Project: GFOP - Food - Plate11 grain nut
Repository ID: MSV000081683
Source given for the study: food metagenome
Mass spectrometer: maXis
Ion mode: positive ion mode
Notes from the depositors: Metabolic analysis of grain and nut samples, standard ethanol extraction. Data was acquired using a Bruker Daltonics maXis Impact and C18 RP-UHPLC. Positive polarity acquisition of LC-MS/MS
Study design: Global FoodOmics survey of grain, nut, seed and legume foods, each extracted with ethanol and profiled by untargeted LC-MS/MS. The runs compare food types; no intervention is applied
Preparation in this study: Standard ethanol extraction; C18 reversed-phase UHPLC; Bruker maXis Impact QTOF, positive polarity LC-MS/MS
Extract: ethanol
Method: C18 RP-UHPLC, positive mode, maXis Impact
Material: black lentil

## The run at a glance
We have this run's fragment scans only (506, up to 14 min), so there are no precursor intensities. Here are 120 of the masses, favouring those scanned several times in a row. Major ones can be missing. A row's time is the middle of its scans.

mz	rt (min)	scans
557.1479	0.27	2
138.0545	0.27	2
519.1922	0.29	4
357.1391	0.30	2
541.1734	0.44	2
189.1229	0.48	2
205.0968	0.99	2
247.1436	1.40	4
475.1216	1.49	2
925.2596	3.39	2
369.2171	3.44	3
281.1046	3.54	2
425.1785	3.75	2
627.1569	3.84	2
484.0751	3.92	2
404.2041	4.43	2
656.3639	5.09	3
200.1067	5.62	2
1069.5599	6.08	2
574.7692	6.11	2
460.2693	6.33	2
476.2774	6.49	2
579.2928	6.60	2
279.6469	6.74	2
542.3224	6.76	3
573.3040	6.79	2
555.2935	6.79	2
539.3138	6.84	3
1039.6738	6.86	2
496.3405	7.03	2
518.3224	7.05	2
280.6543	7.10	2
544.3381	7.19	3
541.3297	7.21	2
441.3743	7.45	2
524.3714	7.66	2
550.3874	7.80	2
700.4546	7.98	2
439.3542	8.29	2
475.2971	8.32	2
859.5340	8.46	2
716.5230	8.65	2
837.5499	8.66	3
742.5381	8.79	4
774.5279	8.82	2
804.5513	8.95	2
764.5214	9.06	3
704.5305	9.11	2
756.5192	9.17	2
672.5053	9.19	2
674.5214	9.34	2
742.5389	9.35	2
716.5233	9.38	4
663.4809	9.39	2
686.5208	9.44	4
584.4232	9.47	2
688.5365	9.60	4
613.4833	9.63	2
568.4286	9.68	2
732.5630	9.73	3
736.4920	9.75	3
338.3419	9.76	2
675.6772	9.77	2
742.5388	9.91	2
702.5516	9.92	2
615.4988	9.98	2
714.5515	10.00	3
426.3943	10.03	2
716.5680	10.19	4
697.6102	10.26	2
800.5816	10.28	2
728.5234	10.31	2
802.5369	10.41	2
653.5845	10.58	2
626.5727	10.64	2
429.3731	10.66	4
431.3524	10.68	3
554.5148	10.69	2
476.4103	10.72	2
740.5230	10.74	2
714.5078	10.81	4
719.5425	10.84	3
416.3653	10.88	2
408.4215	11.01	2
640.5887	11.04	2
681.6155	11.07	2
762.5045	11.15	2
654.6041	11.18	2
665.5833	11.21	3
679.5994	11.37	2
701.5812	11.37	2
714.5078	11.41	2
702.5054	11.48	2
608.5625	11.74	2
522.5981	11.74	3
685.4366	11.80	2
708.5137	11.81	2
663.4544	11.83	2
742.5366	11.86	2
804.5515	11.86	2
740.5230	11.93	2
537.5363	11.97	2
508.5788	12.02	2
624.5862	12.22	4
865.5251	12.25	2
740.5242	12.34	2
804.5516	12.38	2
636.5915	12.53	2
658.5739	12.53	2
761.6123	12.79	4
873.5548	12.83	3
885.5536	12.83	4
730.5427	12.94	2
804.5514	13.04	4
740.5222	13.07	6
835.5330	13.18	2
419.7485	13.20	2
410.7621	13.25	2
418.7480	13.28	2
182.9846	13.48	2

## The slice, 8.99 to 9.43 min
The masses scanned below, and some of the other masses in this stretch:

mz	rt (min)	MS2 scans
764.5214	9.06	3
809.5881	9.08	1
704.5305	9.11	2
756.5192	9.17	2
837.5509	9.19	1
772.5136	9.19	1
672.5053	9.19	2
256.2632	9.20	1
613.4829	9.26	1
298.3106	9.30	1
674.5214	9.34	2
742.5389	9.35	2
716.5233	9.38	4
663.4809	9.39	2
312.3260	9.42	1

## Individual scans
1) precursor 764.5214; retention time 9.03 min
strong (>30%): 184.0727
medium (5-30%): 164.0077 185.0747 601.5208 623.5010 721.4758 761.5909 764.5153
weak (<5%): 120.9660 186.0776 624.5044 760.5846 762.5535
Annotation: Best ion formula, uncertain: C41H76NNaO8P+. Estimated probability 0.58.
Assigned peaks:
164.0077 C2H8NNaO4P+
601.5208 C39H69O4+
721.4758 C39H71NaO8P+ loss of C2H5N
764.5153 precursor

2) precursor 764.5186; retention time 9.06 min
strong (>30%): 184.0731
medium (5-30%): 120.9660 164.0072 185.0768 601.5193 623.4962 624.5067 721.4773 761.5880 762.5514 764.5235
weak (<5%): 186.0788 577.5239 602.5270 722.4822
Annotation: Best ion formula, uncertain: C41H76NNaO8P+. Estimated probability 0.58.
Assigned peaks:
164.0072 C2H8NNaO4P+
623.4962 C39H68NaO4+
721.4773 C39H71NaO8P+ loss of C2H5N
764.5235 precursor

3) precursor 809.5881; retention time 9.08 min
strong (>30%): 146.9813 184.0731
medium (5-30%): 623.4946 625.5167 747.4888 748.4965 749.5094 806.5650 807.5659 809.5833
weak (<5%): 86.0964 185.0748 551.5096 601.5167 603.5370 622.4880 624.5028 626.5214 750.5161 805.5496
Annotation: Best ion formula, uncertain: C44H84NNaO8P+. What was isolated is the M+1 isotope of that ion. Estimated probability 0.50.

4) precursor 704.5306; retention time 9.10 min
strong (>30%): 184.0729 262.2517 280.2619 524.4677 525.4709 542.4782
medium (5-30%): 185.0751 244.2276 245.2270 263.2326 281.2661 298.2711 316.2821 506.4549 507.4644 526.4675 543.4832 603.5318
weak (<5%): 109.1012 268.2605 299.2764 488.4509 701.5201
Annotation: Neutral losses: C6H10O5 to 542.4782, C6H12O6 to 524.4677.

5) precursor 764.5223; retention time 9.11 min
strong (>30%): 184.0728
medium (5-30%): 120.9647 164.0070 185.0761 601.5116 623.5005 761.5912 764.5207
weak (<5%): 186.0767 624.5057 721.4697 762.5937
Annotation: Best ion formula, uncertain: C41H76NNaO8P+. Estimated probability 0.58.
Assigned peaks:
164.0070 C6H5NaO4+•
764.5207 precursor

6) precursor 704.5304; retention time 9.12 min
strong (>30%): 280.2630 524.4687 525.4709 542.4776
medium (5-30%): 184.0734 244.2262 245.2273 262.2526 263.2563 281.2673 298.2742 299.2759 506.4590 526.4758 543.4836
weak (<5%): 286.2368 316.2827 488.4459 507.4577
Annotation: A weak lead: HexCer 32:1;O4, C38H73NO10, [M+H]+. Estimated probability 0.67.
Assigned peaks:
244.2262 C14H30NO2+
245.2273 C18H29+
262.2526 C18H32N+
280.2630 C18H34NO+
286.2368 C16H32NO3+
298.2742 C18H36NO2+
316.2827 C18H38NO3+
506.4590 C32H60NO3+
507.4577 C36H59O+
524.4687 C32H62NO4+
542.4776 C32H64NO5+

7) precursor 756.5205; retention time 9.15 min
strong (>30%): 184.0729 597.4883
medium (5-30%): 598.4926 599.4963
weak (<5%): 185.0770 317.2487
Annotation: A weak lead: PE 36:4;O, C41H74NO9P, [M+H]+. Estimated probability 0.61.
Assigned peaks:
184.0729 C5H15NO4P+
317.2487 C21H33O2+

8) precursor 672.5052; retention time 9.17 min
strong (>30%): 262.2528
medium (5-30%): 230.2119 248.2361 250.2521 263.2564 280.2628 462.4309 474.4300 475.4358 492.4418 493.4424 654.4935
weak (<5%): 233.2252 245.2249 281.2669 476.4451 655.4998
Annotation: Probably HexCer 31:2;O3, C37H69NO9, as [M+H]+. Estimated probability 0.81.
Assigned peaks:
230.2119 C13H28NO2+
233.2252 C17H29+
245.2249 C18H29+
248.2361 C17H30N+
250.2521 C17H32N+
262.2528 C18H32N+
280.2628 C18H34NO+
462.4309 C30H56NO2+
474.4300 C31H56NO2+
476.4451 C31H58NO2+
492.4418 C31H58NO3+
654.4935 C37H68NO8+ loss of H2O

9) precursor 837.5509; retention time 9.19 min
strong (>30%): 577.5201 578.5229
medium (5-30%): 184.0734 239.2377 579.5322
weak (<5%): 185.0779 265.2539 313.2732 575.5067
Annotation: Likely formula C43H81O13P ([M+H]+, ion C43H82O13P+). Estimated probability 0.99.
Assigned peaks:
239.2377 C16H31O+
577.5201 C37H69O4+
579.5322 C37H71O4+

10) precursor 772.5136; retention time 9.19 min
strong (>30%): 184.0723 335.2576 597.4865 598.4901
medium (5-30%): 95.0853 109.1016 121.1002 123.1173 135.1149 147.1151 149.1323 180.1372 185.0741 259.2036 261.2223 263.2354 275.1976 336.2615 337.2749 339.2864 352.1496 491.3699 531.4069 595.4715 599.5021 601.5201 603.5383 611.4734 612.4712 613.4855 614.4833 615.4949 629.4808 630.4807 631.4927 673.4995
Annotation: Best ion formula, uncertain: C41H75NO10P+. Estimated probability 0.74.
Assigned peaks:
95.0853 C7H11+
109.1016 C8H13+
121.1002 C9H13+
123.1173 C9H15+
149.1323 C11H17+
180.1372 C11H18NO+
184.0723 C5H15NO4P+
259.2036 C18H27O+
261.2223 C18H29O+
263.2354 C18H31O+
335.2576 C21H35O3+
337.2749 C21H37O3+
352.1496 C14H27NO7P+
491.3699 C30H51O5+
531.4069 C33H55O5+
599.5021 C39H67O4+
601.5201 C39H69O4+
613.4855 C39H65O5+
615.4949 C39H67O5+
630.4807 C35H69NO6P+
631.4927 C39H67O6+
673.4995 C41H69O7+

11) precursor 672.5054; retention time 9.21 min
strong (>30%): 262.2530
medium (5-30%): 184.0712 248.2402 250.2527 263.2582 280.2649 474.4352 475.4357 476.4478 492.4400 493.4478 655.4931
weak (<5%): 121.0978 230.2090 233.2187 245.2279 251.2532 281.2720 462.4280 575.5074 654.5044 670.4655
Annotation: Probably HexCer 31:2;O3, C37H69NO9, as [M+H]+. Estimated probability 0.81.
Assigned peaks:
250.2527 C17H32N+
262.2530 C18H32N+
462.4280 C30H56NO2+
476.4478 C31H58NO2+
492.4400 C31H58NO3+

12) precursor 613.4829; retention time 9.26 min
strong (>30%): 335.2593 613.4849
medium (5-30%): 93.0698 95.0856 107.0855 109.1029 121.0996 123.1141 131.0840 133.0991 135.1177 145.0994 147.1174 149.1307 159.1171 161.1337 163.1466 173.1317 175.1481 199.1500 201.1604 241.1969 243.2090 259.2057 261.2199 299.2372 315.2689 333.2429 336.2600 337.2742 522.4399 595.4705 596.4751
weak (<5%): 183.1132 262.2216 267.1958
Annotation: Likely formula C39H64O5 ([M+H]+, ion C39H65O5+). Estimated probability 0.96.
Assigned peaks:
93.0698 C7H9+
95.0856 C7H11+
107.0855 C8H11+
147.1174 C11H15+
159.1171 C12H15+
173.1317 C13H17+
175.1481 C13H19+
243.2090 C18H27+
259.2057 C18H27O+
261.2199 C18H29O+
267.1958 C16H27O3+
299.2372 C21H31O+
315.2689 C22H35O+
333.2429 C21H33O3+
335.2593 C21H35O3+
337.2742 C21H37O3+
522.4399 C36H58O2+•
595.4705 C39H63O4+ loss of H2O
613.4849 precursor

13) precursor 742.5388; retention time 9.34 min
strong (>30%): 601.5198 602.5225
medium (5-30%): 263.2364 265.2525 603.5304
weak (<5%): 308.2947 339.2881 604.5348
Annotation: Level 3: PE 36:3 | C41H76NO8P | [M+H]+. Only the total of carbons and double bonds is known.
Assigned peaks:
263.2364 C18H31O+
265.2525 C18H33O+
308.2947 C20H38NO+
601.5198 C39H69O4+
603.5304 C39H71O4+

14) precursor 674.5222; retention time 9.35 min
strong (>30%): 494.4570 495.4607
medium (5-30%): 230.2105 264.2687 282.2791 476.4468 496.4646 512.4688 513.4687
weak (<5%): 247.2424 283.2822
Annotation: Likely formula C37H71NO9 ([M+H]+, ion C37H72NO9+). Estimated probability 0.98.
Assigned peaks:
230.2105 C13H28NO2+
247.2424 C18H31+
264.2687 C18H34N+
282.2791 C18H36NO+
476.4468 C31H58NO2+
494.4570 C31H60NO3+
512.4688 C31H62NO4+
513.4687 C35H61O2+

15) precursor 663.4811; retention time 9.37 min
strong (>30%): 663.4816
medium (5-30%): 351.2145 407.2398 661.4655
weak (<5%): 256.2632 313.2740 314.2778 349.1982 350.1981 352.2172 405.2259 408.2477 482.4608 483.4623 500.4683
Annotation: Likely formula C37H68O8 ([M+Na]+, ion C37H68NaO8+). Estimated probability 0.93.
Assigned peaks:
313.2740 C19H37O3+
405.2259 C21H34NaO6+
407.2398 C21H36NaO6+
663.4816 precursor

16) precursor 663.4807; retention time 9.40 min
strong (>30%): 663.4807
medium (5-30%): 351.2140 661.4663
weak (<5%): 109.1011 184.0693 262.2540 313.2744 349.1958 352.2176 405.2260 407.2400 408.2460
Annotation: Likely formula C37H68O8 ([M+Na]+, ion C37H68NaO8+).

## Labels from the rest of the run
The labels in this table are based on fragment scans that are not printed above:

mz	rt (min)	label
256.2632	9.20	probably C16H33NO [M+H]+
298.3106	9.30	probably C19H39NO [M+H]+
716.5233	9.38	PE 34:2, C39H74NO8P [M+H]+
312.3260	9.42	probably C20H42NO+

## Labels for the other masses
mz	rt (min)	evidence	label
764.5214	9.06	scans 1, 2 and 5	tentatively C41H76NNaO8P+
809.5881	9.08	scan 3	perhaps an isotope peak of C44H84NNaO8P+
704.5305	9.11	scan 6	tentatively HexCer 32:1;O4, C38H73NO10 [M+H]+
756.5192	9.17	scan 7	tentatively PE 36:4;O, C41H74NO9P [M+H]+
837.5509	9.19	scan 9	probably C43H81O13P [M+H]+
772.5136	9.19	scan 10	tentatively C41H75NO10P+
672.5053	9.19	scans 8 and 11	likely HexCer 31:2;O3, C37H69NO9 [M+H]+
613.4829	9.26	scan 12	probably C39H64O5 [M+H]+
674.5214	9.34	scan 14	probably C37H71NO9 [M+H]+
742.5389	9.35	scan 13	PE 36:3, C41H76NO8P [M+H]+
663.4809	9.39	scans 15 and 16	probably C37H68O8 [M+Na]+